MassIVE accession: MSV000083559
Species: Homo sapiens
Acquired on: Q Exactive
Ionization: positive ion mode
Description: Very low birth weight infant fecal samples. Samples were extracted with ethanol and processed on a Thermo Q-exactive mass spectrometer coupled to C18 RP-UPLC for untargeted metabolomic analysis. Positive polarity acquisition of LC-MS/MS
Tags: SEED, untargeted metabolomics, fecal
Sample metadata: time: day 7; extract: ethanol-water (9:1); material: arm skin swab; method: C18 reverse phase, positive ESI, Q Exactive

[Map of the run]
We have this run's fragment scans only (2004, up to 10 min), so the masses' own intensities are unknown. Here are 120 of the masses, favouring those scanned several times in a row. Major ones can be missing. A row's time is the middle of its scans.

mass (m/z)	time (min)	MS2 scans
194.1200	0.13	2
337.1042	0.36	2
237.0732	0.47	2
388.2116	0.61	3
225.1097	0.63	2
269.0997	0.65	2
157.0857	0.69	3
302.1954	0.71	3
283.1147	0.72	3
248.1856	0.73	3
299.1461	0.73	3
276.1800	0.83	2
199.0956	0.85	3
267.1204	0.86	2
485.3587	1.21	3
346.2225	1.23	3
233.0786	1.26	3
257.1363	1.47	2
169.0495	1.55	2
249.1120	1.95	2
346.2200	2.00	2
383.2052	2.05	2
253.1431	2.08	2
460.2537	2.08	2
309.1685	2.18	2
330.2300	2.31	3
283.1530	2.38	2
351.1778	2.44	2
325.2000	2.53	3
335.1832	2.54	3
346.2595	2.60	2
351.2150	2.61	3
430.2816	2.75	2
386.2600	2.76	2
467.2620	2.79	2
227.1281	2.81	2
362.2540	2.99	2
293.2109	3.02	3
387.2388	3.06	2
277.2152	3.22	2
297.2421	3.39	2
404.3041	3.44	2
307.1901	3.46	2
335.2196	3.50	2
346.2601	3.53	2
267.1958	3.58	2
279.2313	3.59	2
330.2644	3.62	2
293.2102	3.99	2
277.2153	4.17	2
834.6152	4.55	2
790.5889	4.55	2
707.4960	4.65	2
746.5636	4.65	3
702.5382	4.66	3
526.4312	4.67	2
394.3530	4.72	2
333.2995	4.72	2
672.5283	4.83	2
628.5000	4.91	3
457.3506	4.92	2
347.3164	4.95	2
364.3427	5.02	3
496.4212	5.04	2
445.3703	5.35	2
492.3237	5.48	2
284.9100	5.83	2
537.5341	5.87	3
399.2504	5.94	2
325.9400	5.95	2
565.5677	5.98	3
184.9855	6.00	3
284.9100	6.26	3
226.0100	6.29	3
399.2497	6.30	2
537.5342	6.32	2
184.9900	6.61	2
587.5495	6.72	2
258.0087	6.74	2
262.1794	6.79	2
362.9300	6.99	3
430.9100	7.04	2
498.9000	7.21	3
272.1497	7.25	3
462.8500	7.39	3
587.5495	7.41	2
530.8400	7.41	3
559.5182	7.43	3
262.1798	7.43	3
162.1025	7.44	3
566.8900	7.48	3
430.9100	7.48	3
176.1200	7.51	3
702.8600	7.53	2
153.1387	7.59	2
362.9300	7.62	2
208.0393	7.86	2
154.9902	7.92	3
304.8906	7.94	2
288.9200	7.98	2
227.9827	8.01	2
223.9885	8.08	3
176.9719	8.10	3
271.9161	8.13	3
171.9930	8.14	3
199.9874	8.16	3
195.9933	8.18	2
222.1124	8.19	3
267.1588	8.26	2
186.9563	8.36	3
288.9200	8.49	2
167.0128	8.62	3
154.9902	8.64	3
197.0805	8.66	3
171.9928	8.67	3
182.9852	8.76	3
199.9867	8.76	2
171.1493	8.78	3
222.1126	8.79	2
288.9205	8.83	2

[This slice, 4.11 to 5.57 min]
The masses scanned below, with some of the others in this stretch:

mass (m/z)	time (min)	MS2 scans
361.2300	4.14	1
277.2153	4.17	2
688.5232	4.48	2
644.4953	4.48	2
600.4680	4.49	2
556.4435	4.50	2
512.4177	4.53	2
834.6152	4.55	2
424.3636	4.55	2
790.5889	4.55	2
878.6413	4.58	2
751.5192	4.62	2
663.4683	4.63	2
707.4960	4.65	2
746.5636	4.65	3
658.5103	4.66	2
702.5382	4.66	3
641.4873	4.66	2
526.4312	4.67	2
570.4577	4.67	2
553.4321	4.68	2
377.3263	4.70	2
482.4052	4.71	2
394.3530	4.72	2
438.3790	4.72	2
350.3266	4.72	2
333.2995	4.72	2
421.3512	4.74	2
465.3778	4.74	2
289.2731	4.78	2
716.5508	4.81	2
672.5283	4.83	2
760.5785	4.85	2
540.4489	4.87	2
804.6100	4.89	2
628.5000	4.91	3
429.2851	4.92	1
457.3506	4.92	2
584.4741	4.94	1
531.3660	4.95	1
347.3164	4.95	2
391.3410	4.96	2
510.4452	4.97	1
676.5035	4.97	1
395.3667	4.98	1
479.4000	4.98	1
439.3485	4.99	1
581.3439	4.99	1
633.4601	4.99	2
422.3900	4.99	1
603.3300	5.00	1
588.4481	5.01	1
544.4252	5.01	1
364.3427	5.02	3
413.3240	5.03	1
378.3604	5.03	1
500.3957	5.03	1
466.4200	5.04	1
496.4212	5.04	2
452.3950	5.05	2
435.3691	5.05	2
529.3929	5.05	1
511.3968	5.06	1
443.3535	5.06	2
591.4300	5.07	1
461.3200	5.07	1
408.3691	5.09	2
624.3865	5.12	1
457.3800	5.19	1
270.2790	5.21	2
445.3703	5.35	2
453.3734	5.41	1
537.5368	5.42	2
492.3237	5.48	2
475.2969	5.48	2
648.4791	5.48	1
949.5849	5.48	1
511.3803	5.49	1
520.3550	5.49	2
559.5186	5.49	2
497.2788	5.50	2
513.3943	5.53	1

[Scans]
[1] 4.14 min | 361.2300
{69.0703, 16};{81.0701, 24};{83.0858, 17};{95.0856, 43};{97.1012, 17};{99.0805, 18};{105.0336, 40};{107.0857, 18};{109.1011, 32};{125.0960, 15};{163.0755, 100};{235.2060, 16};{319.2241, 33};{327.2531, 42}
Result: By mass alone: 109.1011 C8H13+, 107.0857 C8H11+, 97.1012 C7H13+, 95.0856 C7H11+, 83.0858 C6H11+, 81.0701 C6H9+, 69.0703 C5H9+.

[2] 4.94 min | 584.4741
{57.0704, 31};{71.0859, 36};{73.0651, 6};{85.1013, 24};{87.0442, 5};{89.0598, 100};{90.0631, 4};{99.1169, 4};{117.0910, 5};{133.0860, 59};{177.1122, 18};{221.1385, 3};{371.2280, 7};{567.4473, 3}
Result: Tentatively CCCCCCCCCCCCCCOCCOCCOCCOCCOCCOCCOCCOCCO or a related isomer (C30H62O9, [M+NH4]+). Class: Organooxygen compounds.
Annotated peaks:
- 57.0704 C4H9+
- 71.0859 C5H11+
- 73.0651 C4H9O+
- 85.1013 C6H13+
- 87.0442 C4H7O2+
- 89.0598 C4H9O2+
- 117.0910 C6H13O2+
- 133.0860 C6H13O3+
- 177.1122 C8H17O4+
- 371.2280 C16H35O9+

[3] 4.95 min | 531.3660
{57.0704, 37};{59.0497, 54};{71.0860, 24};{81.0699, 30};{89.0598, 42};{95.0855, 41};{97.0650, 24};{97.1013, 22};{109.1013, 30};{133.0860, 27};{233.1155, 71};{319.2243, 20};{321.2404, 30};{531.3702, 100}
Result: Tentative composition C27H56KO7+. This ion alone may not settle the call.
Annotated peaks:
- 57.0704 C4H9+
- 59.0497 C3H7O+
- 71.0860 C5H11+
- 81.0699 C6H9+
- 95.0855 C7H11+
- 97.0650 C6H9O+
- 97.1013 C7H13+
- 109.1013 C8H13+
- 531.3702 C27H56KO7+ precursor

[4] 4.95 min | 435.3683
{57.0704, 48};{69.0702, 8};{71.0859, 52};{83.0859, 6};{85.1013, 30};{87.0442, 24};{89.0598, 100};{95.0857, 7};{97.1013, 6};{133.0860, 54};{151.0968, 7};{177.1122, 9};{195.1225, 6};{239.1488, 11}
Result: Tentative composition C24H51O6+.
Chance of each structure for C24H50O6 [M+H]+:
- CCCCCCCCCCCCCCOCCOCCOCCOCCOCCO, p=43%
- other, p=57%
Annotated peaks:
- 57.0704 C4H9+
- 69.0702 C5H9+
- 71.0859 C5H11+
- 83.0859 C6H11+
- 85.1013 C6H13+
- 87.0442 C4H7O2+
- 95.0857 C7H11+
- 97.1013 C7H13+
- 151.0968 C6H15O4+
- 195.1225 C8H19O5+
- 239.1488 C10H23O6+ (loss of C14H28)

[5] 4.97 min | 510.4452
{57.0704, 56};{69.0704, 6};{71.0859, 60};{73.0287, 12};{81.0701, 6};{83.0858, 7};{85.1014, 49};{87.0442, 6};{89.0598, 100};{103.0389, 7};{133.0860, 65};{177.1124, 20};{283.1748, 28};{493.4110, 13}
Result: By mass alone: 103.0389 C4H7O3+, 89.0598 C4H9O2+, 87.0442 C4H7O2+, 85.1014 C6H13+, 83.0858 C6H11+, 81.0701 C6H9+, 73.0287 C3H5O2+, 71.0859 C5H11+, 69.0704 C5H9+, 57.0704 C4H9+.

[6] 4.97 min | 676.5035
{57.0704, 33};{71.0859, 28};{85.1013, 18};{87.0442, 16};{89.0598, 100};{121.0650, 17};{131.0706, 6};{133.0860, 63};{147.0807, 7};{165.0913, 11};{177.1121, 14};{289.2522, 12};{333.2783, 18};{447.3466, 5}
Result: Tentatively CCCCCCCCCCCCc1ccc(OCCOCCOCCOCCOCCOCCOCCOCCOCCO)cc1 or a related isomer (C36H66O10, [M+NH4]+). Class: Phenol ethers.
Chance of each structure for C36H66O10 [M+NH4]+:
- CCCCCCCCCCCCc1ccc(OCCOCCOCCOCCOCCOCCOCCOCCOCCO)cc1, p=31%
- other, p=69%
Annotated peaks:
- 57.0704 C4H9+
- 71.0859 C5H11+
- 85.1013 C6H13+
- 87.0442 C4H7O2+
- 121.0650 C8H9O+
- 131.0706 C6H11O3+
- 147.0807 C10H11O+
- 165.0913 C10H13O2+
- 289.2522 C20H33O+
- 333.2783 C22H37O2+

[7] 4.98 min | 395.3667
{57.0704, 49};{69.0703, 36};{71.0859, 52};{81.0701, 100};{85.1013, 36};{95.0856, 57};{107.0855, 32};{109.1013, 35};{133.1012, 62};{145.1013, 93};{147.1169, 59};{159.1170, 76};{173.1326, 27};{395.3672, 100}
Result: Ion C29H47+, likely [M+H-2H2O]+ of C29H50O2; structure open. Class: Steroids and steroid derivatives.
Annotated peaks:
- 57.0704 C4H9+
- 69.0703 C5H9+
- 71.0859 C5H11+
- 81.0701 C6H9+
- 85.1013 C6H13+
- 95.0856 C7H11+
- 107.0855 C8H11+
- 109.1013 C8H13+
- 133.1012 C10H13+
- 145.1013 C11H13+
- 147.1169 C11H15+
- 159.1170 C12H15+
- 173.1326 C13H17+
- 395.3672 C29H47+ precursor

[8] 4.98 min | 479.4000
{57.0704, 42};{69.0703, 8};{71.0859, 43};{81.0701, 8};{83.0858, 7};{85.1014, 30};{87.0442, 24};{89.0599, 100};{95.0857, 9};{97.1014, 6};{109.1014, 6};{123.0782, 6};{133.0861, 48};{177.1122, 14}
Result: By mass alone: 109.1014 C8H13+, 97.1014 C7H13+, 95.0857 C7H11+, 89.0599 C4H9O2+, 87.0442 C4H7O2+, 85.1014 C6H13+, 83.0858 C6H11+, 81.0701 C6H9+, 71.0859 C5H11+, 69.0703 C5H9+, 57.0704 C4H9+.

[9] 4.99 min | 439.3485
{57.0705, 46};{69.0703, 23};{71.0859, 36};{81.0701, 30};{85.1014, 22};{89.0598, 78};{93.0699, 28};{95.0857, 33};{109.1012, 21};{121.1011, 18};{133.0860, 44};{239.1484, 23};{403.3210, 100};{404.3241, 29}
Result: By mass alone: 109.1012 C8H13+, 95.0857 C7H11+, 93.0699 C7H9+, 89.0598 C4H9O2+, 85.1014 C6H13+, 81.0701 C6H9+, 71.0859 C5H11+, 69.0703 C5H9+, 57.0705 C4H9+.

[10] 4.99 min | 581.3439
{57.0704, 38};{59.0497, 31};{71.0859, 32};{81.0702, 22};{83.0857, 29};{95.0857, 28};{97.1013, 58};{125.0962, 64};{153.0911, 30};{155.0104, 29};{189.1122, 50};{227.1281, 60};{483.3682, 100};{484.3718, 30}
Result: Likely the lipid PA 25:1;O2 (C28H53O10P, [M+H]+).
Annotated peaks:
- 57.0704 C4H9+
- 59.0497 C3H7O+
- 71.0859 C5H11+
- 81.0702 C6H9+
- 83.0857 C6H11+
- 95.0857 C7H11+
- 97.1013 C7H13+
- 125.0962 C8H13O+
- 153.0911 C9H13O2+
- 155.0104 C3H8O5P+
- 189.1122 C9H17O4+
- 227.1281 C12H19O4+
- 483.3682 C28H51O6+ (loss of H3PO4)

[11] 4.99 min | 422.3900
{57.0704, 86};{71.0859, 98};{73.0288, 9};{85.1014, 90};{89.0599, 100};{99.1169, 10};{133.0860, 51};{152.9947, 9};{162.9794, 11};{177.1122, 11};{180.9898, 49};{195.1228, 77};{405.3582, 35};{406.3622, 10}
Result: By mass alone: 99.1169 C7H15+, 89.0599 C4H9O2+, 85.1014 C6H13+, 73.0288 C3H5O2+, 71.0859 C5H11+, 57.0704 C4H9+.

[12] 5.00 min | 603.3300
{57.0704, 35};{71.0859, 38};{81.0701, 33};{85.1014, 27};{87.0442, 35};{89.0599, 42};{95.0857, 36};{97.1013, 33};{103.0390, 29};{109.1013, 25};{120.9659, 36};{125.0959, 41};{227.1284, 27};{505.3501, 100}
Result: Comes out with scan 10, and the two masses fit one molecule, C28H53O10P, as [M+H]+ there and [M+Na]+ here. Likely the lipid PA 25:1;O2 (C28H53O10P, [M+Na]+). This ion alone may not settle the call.
Annotated peaks:
- 57.0704 C4H9+
- 71.0859 C5H11+
- 81.0701 C6H9+
- 85.1014 C6H13+
- 87.0442 C4H7O2+
- 89.0599 C4H9O2+
- 95.0857 C7H11+
- 97.1013 C7H13+
- 103.0390 C4H7O3+
- 109.1013 C8H13+
- 125.0959 C8H13O+
- 227.1284 C12H19O4+
- 505.3501 C28H50NaO6+ (loss of H3PO4)

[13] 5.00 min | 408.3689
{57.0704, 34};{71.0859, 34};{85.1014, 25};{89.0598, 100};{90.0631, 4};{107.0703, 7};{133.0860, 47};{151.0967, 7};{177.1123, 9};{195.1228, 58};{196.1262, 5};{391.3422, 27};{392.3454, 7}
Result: Tentatively 2-[2-[2-(2-tetradecoxyethoxy)ethoxy]ethoxy]ethanol, CCCCCCCCCCCCCCOCCOCCOCCOCCO or a related isomer (C22H46O5, [M+NH4]+). Class: Organooxygen compounds.
Annotated peaks:
- 57.0704 C4H9+
- 71.0859 C5H11+
- 85.1014 C6H13+
- 107.0703 C4H11O3+
- 151.0967 C6H15O4+
- 195.1228 C8H19O5+
- 391.3422 C22H47O5+ (loss of NH3)

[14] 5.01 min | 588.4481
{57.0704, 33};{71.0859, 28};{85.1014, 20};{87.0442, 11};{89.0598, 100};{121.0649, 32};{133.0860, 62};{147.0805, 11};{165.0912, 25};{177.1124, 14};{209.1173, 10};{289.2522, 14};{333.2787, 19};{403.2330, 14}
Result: Tentatively CCCCCCCCCCCCc1ccc(OCCOCCOCCOCCOCCOCCOCCO)cc1 or a related isomer (C32H58O8, [M+NH4]+).
Chance of each structure for C32H58O8 [M+NH4]+:
- CCCCCCCCCCCCc1ccc(OCCOCCOCCOCCOCCOCCOCCO)cc1, p=9%
- CCCCCCCCCCC(C)c1ccc(OCCOCCOCCOCCOCCOCCOCCO)cc1 (in silico), p=3%
- other, p=88%
Annotated peaks:
- 57.0704 C4H9+
- 71.0859 C5H11+
- 85.1014 C6H13+
- 87.0442 C4H7O2+
- 121.0649 C8H9O+
- 147.0805 C10H11O+
- 165.0912 C10H13O2+
- 209.1173 C12H17O3+
- 289.2522 C20H33O+
- 403.2330 C20H35O8+ (loss of C12H27N)

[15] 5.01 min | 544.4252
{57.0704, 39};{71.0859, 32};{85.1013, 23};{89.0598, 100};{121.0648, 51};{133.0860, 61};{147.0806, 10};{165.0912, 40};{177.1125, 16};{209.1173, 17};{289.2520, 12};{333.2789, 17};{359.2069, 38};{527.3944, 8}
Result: By mass alone: 89.0598 C4H9O2+, 85.1013 C6H13+, 71.0859 C5H11+, 57.0704 C4H9+.

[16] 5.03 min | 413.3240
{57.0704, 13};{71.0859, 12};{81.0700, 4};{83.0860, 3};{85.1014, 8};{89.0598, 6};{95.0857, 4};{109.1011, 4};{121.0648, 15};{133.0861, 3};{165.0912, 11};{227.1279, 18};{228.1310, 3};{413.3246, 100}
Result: Comes out with scan 13, and together they fit one molecule, C22H46O5, as [M+NH4]+ there and [M+Na]+ here. The ion is then C22H46NaO5+.
Annotated peaks:
- 57.0704 C4H9+
- 71.0859 C5H11+
- 81.0700 C6H9+
- 83.0860 C6H11+
- 85.1014 C6H13+
- 95.0857 C7H11+
- 109.1011 C8H13+
- 121.0648 C8H9O+
- 413.3246 C22H46NaO5+ precursor

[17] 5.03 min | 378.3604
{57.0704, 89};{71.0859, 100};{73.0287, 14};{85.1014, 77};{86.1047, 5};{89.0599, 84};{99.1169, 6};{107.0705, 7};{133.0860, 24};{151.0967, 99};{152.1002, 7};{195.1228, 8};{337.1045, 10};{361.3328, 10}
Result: Tentatively 2-[2-(2-pentadecoxyethoxy)ethoxy]ethanol, CCCCCCCCCCCCCCCOCCOCCOCCO or a related isomer (C21H44O4, [M+NH4]+). A better scan would help confirm this.
Annotated peaks:
- 57.0704 C4H9+
- 71.0859 C5H11+
- 73.0287 C3H5O2+
- 85.1014 C6H13+
- 99.1169 C7H15+
- 107.0705 C4H11O3+
- 151.0967 C6H15O4+
- 361.3328 C21H45O4+ (loss of NH3)

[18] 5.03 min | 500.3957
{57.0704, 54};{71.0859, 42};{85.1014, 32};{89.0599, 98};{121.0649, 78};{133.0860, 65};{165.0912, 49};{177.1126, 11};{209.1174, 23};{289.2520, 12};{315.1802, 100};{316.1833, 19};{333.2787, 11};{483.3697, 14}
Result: Tentatively CCCCCCCCCCCCc1ccc(OCCOCCOCCOCCOCCO)cc1 or a related isomer (C28H50O6, [M+NH4]+). Class: Benzene and substituted derivatives.
Chance of each structure for C28H50O6 [M+NH4]+:
- CCCCCCCCCCCCc1ccc(OCCOCCOCCOCCOCCO)cc1, p=17%
- CCCCCCCCCC(C)(C)c1ccc(OCCOCCOCCOCCOCCO)cc1 (in silico), p=5%
- other, p=78%
Annotated peaks:
- 57.0704 C4H9+
- 71.0859 C5H11+
- 85.1014 C6H13+
- 121.0649 C8H9O+
- 165.0912 C10H13O2+
- 209.1174 C12H17O3+
- 315.1802 C16H27O6+ (loss of C12H27N)
- 483.3697 C28H51O6+ (loss of NH3)

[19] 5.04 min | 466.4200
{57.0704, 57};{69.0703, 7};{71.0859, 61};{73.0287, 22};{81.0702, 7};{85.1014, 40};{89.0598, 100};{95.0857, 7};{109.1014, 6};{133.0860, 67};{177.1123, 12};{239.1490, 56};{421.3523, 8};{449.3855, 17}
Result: By mass alone: 109.1014 C8H13+, 95.0857 C7H11+, 89.0598 C4H9O2+, 85.1014 C6H13+, 81.0702 C6H9+, 73.0287 C3H5O2+, 71.0859 C5H11+, 69.0703 C5H9+, 57.0704 C4H9+.

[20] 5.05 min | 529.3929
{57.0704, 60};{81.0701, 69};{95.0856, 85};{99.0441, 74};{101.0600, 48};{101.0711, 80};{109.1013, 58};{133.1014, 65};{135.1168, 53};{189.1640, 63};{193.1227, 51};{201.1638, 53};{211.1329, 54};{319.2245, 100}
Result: By mass alone: 135.1168 C10H15+, 133.1014 C10H13+, 109.1013 C8H13+, 101.0711 C4H9N2O+, 95.0856 C7H11+, 81.0701 C6H9+, 57.0704 C4H9+.

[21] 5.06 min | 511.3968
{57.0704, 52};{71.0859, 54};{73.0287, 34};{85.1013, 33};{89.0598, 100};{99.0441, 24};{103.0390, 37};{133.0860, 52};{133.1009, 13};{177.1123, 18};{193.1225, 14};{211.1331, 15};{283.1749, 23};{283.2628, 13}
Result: Tentative formulas, best first: C30H55O6+, score 0.48. By mass alone: 133.1009 C10H13+, 103.0390 C4H7O3+, 89.0598 C4H9O2+, 85.1013 C6H13+, 73.0287 C3H5O2+, 71.0859 C5H11+, 57.0704 C4H9+.

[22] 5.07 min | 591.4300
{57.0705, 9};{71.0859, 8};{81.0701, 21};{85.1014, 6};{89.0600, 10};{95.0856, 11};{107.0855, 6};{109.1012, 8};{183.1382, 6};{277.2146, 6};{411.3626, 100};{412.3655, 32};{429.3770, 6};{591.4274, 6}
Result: Ion C35H59O7+, likely [M+H]+ of C35H58O7; structure open.
Chance of each structure for C35H58O7 [M+H]+:
- CCC(CCC(C)C1CCC2C3C(=O)C=C4CC(OC5OC(CO)C(O)C(O)C5O)CCC4(C)C3CCC12C)C(C)C, p=26%
- other, p=74%
Annotated peaks:
- 57.0705 C4H9+
- 71.0859 C5H11+
- 81.0701 C6H9+
- 85.1014 C6H13+
- 95.0856 C7H11+
- 107.0855 C8H11+
- 109.1012 C8H13+
- 183.1382 C11H19O2+
- 277.2146 C18H29O2+
- 411.3626 C29H47O+ (loss of C6H12O6)
- 591.4274 C35H59O7+ precursor

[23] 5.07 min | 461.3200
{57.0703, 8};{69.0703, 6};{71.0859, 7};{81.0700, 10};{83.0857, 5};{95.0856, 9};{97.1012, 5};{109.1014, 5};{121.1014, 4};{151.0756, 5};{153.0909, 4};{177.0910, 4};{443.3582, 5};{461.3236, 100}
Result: By mass alone: 109.1014 C8H13+, 97.1012 C7H13+, 95.0856 C7H11+, 83.0857 C6H11+, 81.0700 C6H9+, 71.0859 C5H11+, 69.0703 C5H9+, 57.0703 C4H9+.

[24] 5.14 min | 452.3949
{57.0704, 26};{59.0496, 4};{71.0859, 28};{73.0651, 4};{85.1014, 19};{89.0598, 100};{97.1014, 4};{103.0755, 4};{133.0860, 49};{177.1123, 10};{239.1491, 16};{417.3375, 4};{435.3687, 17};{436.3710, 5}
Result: Tentatively CCCCCCCCCCCCCCOCCOCCOCCOCCOCCO or a related isomer (C24H50O6, [M+NH4]+). Class: Organooxygen compounds.
Annotated peaks:
- 57.0704 C4H9+
- 71.0859 C5H11+
- 73.0651 C4H9O+
- 85.1014 C6H13+
- 97.1014 C7H13+
- 239.1491 C10H23O6+
- 435.3687 C24H51O6+ (loss of NH3)

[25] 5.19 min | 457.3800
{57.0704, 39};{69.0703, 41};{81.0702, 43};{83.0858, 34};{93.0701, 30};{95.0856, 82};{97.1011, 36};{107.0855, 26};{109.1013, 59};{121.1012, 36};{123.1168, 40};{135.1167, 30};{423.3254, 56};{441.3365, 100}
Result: By mass alone: 135.1167 C10H15+, 123.1168 C9H15+, 109.1013 C8H13+, 107.0855 C8H11+, 97.1011 C7H13+, 95.0856 C7H11+, 93.0701 C7H9+, 83.0858 C6H11+, 81.0702 C6H9+, 69.0703 C5H9+, 57.0704 C4H9+.

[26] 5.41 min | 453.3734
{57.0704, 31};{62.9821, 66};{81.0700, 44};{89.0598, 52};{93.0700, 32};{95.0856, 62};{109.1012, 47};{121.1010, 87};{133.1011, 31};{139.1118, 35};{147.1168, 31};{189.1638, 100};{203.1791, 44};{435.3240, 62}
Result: The ion is C31H49O2+. Class: Prenol lipids.
Chance of each structure:
- CC(=O)OC1CCC2(C)C(CCC3(C)C2CC=C2C4=C(CCC(C)(C)C4)CCC23C)C1(C)C as [M+H]+ (in silico), p=6%
- COC(=O)C12CCC(C)(C)CC1C1=CCC3C4(C)CCC(O)C(C)(C)C4CCC3(C)C1(C)CC2 as [M+H-H2O]+, p=5%
- Methyl ursolate, COC(=O)C12CCC(C)C(C)C1C1=CCC3C4(C)CCC(O)C(C)(C)C4CCC3(C)C1(C)CC2 as [M+H-H2O]+, p=4%
- other, p=85%
Annotated peaks:
- 57.0704 C4H9+
- 81.0700 C6H9+
- 93.0700 C7H9+
- 95.0856 C7H11+
- 109.1012 C8H13+
- 133.1011 C10H13+
- 139.1118 C9H15O+
- 147.1168 C11H15+
- 189.1638 C14H21+
- 203.1791 C15H23+

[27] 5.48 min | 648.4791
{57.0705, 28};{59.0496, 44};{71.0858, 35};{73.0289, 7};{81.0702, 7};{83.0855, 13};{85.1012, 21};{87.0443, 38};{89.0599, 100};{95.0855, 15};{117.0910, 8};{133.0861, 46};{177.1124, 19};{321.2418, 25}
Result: By mass alone: 95.0855 C7H11+, 89.0599 C4H9O2+, 87.0443 C4H7O2+, 85.1012 C6H13+, 83.0855 C6H11+, 81.0702 C6H9+, 73.0289 C3H5O2+, 71.0858 C5H11+, 59.0496 C3H7O+, 57.0705 C4H9+.

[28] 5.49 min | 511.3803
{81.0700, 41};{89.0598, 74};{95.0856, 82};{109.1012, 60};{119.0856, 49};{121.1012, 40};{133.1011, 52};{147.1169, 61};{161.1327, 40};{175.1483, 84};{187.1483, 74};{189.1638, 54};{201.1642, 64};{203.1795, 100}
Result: Level 3: related to the [M+H-H2O]+ ion of Katonic acid methyl ester, COC(=O)C1(C)CCC2(C)CCC3(C)C(=CCC4C5(C)CCC(O)C(C)(C)C5CCC43C)C2C1, with +C2H2O2 (+58.0055 Da). 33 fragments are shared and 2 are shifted. That gives C33H51O4+. The formula is firmer than the structure.
Annotated peaks:
- 81.0700 C6H9+
- 95.0856 C7H11+
- 109.1012 C8H13+
- 119.0856 C9H11+
- 133.1011 C10H13+
- 147.1169 C11H15+
- 161.1327 C12H17+
- 175.1483 C13H19+
- 187.1483 C14H19+
- 189.1638 C14H21+
- 201.1642 C15H21+
- 203.1795 C15H23+

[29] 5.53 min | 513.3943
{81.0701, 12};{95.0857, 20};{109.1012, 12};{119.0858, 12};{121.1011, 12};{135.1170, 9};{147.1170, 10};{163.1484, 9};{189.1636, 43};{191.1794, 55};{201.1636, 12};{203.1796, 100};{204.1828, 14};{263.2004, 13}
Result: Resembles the [M+H]+ spectrum of Ursolic acid 3-acetate (CC(=O)OC1CCC2(C)C(CCC3(C)C2CC=C2C4C(C)C(C)CCC4(C(=O)O)CCC23C)C1(C)C, m/z 499.3782); the precursor differs by +CH2. (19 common, 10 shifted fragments) Ion C33H53O4+, neutral C33H52O4. Most simply one more CH2 (methylated form or homolog), position undetermined. The formula is firmer than the structure.
Annotated peaks:
- 81.0701 C6H9+
- 95.0857 C7H11+
- 109.1012 C8H13+
- 119.0858 C9H11+
- 135.1170 C10H15+
- 147.1170 C11H15+
- 163.1484 C12H19+
- 189.1636 C14H21+
- 191.1794 C14H23+
- 201.1636 C15H21+
- 203.1796 C15H23+
- 263.2004 C17H27O2+

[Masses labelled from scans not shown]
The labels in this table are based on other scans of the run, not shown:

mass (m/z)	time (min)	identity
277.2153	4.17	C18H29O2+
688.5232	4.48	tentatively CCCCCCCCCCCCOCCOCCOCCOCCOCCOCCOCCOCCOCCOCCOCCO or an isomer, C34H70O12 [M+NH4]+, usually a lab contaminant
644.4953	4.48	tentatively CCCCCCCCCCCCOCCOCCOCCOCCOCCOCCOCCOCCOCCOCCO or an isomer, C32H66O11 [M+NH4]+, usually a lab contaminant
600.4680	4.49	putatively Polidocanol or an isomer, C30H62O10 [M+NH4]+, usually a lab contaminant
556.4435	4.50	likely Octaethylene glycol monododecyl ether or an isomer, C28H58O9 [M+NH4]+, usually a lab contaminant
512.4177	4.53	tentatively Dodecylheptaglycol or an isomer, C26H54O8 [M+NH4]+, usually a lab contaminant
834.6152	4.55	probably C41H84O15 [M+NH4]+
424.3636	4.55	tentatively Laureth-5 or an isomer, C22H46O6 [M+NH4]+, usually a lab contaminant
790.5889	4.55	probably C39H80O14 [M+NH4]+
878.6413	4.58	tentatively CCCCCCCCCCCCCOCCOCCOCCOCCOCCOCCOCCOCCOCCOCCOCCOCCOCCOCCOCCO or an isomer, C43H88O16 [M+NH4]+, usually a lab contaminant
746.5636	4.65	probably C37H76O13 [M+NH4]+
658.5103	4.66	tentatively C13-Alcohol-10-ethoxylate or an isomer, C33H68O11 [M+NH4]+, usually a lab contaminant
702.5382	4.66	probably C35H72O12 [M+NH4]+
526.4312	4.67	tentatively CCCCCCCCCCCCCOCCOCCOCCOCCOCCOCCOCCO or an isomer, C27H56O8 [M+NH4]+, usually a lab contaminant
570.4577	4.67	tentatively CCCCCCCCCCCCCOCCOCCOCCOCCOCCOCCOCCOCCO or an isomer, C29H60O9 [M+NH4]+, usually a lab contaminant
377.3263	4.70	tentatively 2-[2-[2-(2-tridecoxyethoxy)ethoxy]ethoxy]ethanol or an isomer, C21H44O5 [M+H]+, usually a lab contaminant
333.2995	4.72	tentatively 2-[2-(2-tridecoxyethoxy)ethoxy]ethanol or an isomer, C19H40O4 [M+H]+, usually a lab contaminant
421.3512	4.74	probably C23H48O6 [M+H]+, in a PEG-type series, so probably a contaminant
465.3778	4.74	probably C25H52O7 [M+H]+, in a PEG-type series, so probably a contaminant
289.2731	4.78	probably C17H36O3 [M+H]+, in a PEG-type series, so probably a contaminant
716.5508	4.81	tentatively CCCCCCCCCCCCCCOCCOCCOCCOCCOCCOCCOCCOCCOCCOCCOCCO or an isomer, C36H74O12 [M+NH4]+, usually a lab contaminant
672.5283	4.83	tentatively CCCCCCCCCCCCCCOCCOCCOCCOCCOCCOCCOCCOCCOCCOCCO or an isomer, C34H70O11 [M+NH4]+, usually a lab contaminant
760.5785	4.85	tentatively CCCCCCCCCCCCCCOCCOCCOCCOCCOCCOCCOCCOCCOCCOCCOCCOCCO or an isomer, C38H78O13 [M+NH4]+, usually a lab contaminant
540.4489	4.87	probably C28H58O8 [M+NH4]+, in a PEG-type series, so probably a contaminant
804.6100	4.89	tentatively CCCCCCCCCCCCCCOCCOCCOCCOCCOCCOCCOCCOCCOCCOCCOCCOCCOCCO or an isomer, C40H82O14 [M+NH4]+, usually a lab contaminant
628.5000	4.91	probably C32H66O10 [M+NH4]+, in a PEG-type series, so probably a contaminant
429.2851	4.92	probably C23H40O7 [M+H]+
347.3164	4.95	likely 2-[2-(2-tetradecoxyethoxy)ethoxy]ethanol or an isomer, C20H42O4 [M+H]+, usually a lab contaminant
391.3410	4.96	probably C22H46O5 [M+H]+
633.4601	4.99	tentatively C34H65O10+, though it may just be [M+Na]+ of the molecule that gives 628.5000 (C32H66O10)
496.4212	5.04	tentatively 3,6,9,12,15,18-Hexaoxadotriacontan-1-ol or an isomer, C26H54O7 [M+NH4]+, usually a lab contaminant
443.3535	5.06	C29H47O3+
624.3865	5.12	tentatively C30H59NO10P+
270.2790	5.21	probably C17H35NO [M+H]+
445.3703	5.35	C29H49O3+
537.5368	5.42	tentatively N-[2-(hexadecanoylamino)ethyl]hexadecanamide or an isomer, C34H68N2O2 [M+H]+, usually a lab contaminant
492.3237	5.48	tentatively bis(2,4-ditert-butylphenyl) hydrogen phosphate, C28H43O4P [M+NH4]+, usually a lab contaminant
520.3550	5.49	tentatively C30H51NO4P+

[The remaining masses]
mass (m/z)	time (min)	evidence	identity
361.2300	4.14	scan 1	unassigned
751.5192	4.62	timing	probably [M+Na]+ of the molecule that gives 746.5636 (C37H76O13)
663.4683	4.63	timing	probably [M+Na]+ of the molecule that gives 658.5103 (tentatively C13-Alcohol-10-ethoxylate or an isomer), usually a lab contaminant
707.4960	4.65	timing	probably [M+Na]+ of the molecule that gives 702.5382 (C35H72O12)
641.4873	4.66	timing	probably [M+H]+ of the molecule that gives 658.5103 (tentatively C13-Alcohol-10-ethoxylate or an isomer), usually a lab contaminant
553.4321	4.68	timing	probably [M+H]+ of the molecule that gives 570.4577 (tentatively CCCCCCCCCCCCCOCCOCCOCCOCCOCCOCCOCCOCCO or an isomer), usually a lab contaminant
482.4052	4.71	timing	probably [M+NH4]+ of the molecule that gives 465.3778 (C25H52O7), in a PEG-type series, so probably a contaminant
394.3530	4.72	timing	probably [M+NH4]+ of the molecule that gives 377.3263 (C21H44O5), usually a lab contaminant
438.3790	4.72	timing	probably [M+NH4]+ of the molecule that gives 421.3512 (C23H48O6), in a PEG-type series, so probably a contaminant
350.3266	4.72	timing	probably [M+NH4]+ of the molecule that gives 333.2995 (tentatively 2-[2-(2-tridecoxyethoxy)ethoxy]ethanol or an isomer), usually a lab contaminant
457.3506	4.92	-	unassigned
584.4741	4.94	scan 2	tentatively CCCCCCCCCCCCCCOCCOCCOCCOCCOCCOCCOCCOCCO or an isomer, C30H62O9 [M+NH4]+, usually a lab contaminant
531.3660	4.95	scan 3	tentatively C27H56KO7+
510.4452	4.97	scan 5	unassigned
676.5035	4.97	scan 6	tentatively CCCCCCCCCCCCc1ccc(OCCOCCOCCOCCOCCOCCOCCOCCOCCO)cc1 or an isomer, C36H66O10 [M+NH4]+, usually a lab contaminant
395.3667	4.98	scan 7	probably C29H50O2 [M+H-2H2O]+
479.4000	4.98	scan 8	unassigned
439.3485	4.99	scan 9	unassigned
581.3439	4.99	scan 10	likely PA 25:1;O2, C28H53O10P [M+H]+
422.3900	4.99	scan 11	unassigned
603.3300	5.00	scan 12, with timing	probably [M+Na]+ of the molecule that gives 581.3439 (likely PA 25:1;O2)
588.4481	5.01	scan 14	tentatively CCCCCCCCCCCCc1ccc(OCCOCCOCCOCCOCCOCCOCCO)cc1 or an isomer, C32H58O8 [M+NH4]+, usually a lab contaminant
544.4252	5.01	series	probably an ethoxylated polymer, one of a series 44.026 Da apart in neutral mass
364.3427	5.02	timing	probably [M+NH4]+ of the molecule that gives 347.3164 (likely 2-[2-(2-tetradecoxyethoxy)ethoxy]ethanol or an isomer), usually a lab contaminant
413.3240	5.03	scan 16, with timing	probably [M+Na]+ of the molecule that gives 408.3691 (C22H46O5), usually a lab contaminant
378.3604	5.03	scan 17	tentatively 2-[2-(2-pentadecoxyethoxy)ethoxy]ethanol or an isomer, C21H44O4 [M+NH4]+, usually a lab contaminant
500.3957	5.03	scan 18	tentatively CCCCCCCCCCCCc1ccc(OCCOCCOCCOCCOCCO)cc1 or an isomer, C28H50O6 [M+NH4]+, usually a lab contaminant
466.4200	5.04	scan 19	unassigned
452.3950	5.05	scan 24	tentatively CCCCCCCCCCCCCCOCCOCCOCCOCCOCCO or an isomer, C24H50O6 [M+NH4]+, usually a lab contaminant
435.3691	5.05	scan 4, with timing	probably [M+H]+ of the molecule that gives 452.3950 (tentatively CCCCCCCCCCCCCCOCCOCCOCCOCCOCCO or an isomer), usually a lab contaminant
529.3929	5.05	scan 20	unassigned
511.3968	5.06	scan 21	unassigned
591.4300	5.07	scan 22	probably C35H58O7 [M+H]+
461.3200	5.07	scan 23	unassigned
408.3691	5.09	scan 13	tentatively 2-[2-[2-(2-tetradecoxyethoxy)ethoxy]ethoxy]ethanol or an isomer, C22H46O5 [M+NH4]+, usually a lab contaminant
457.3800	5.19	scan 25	unassigned
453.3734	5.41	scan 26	C31H49O2+
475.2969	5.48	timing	probably [M+H]+ of the molecule that gives 492.3237 (C28H43O4P), usually a lab contaminant
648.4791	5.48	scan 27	unassigned
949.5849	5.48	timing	probably [2M+H]+ of the molecule that gives 492.3237 (C28H43O4P), usually a lab contaminant
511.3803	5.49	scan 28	C33H51O4+
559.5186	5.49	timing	probably [M+Na]+ of the molecule that gives 537.5368 (tentatively N-[2-(hexadecanoylamino)ethyl]hexadecanamide or an isomer), usually a lab contaminant
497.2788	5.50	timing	probably [M+Na]+ of the molecule that gives 492.3237 (C28H43O4P), usually a lab contaminant
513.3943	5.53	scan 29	probably C33H52O4 [M+H]+

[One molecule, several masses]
- At 4.65 min, 2 masses probably come from one molecule, C37H76O13: 746.5636 [M+NH4]+ and 751.5192 [M+Na]+.
- At 4.66 min, 3 masses probably come from one molecule, tentatively C13-Alcohol-10-ethoxylate or an isomer (C33H68O11), usually a lab contaminant: 658.5103 [M+NH4]+, 641.4873 [M+H]+ and 663.4683 [M+Na]+.
- At 4.66 min, 2 masses probably come from one molecule, C35H72O12: 702.5382 [M+NH4]+ and 707.4960 [M+Na]+.
- At 4.67 min, 2 masses probably come from one molecule, tentatively CCCCCCCCCCCCCOCCOCCOCCOCCOCCOCCOCCOCCO or an isomer (C29H60O9), usually a lab contaminant: 570.4577 [M+NH4]+ and 553.4321 [M+H]+.
- At 4.70 min, 2 masses probably come from one molecule, tentatively 2-[2-[2-(2-tridecoxyethoxy)ethoxy]ethoxy]ethanol or an isomer (C21H44O5), usually a lab contaminant: 377.3263 [M+H]+ and 394.3530 [M+NH4]+.
- At 4.72 min, 2 masses probably come from one molecule, tentatively 2-[2-(2-tridecoxyethoxy)ethoxy]ethanol or an isomer (C19H40O4), usually a lab contaminant: 333.2995 [M+H]+ and 350.3266 [M+NH4]+.
- At 4.74 min, 2 masses probably come from one molecule, C23H48O6, in a PEG-type series, so probably a contaminant: 421.3512 [M+H]+ and 438.3790 [M+NH4]+.
- At 4.74 min, 2 masses probably come from one molecule, C25H52O7, in a PEG-type series, so probably a contaminant: 465.3778 [M+H]+ and 482.4052 [M+NH4]+.
- At 4.95 min, 2 masses probably come from one molecule, likely 2-[2-(2-tetradecoxyethoxy)ethoxy]ethanol or an isomer (C20H42O4), usually a lab contaminant: 347.3164 [M+H]+ and 364.3427 [M+NH4]+.
- At 4.99 min, 2 masses probably come from one molecule, likely PA 25:1;O2 (C28H53O10P): 581.3439 [M+H]+ and 603.3300 [M+Na]+.
- At 5.05 min, 2 masses probably come from one molecule, tentatively CCCCCCCCCCCCCCOCCOCCOCCOCCOCCO or an isomer (C24H50O6), usually a lab contaminant: 452.3950 [M+NH4]+ and 435.3691 [M+H]+.
- At 5.09 min, 2 masses probably come from one molecule, tentatively 2-[2-[2-(2-tetradecoxyethoxy)ethoxy]ethoxy]ethanol or an isomer (C22H46O5), usually a lab contaminant: 408.3691 [M+NH4]+ and 413.3240 [M+Na]+.
- At 5.42 min, 2 masses probably come from one molecule, tentatively N-[2-(hexadecanoylamino)ethyl]hexadecanamide or an isomer (C34H68N2O2), usually a lab contaminant: 537.5368 [M+H]+ and 559.5186 [M+Na]+.
- At 5.48 min, 4 masses probably come from one molecule, tentatively bis(2,4-ditert-butylphenyl) hydrogen phosphate (C28H43O4P), usually a lab contaminant: 492.3237 [M+NH4]+, 475.2969 [M+H]+, 497.2788 [M+Na]+ and 949.5849 [2M+H]+.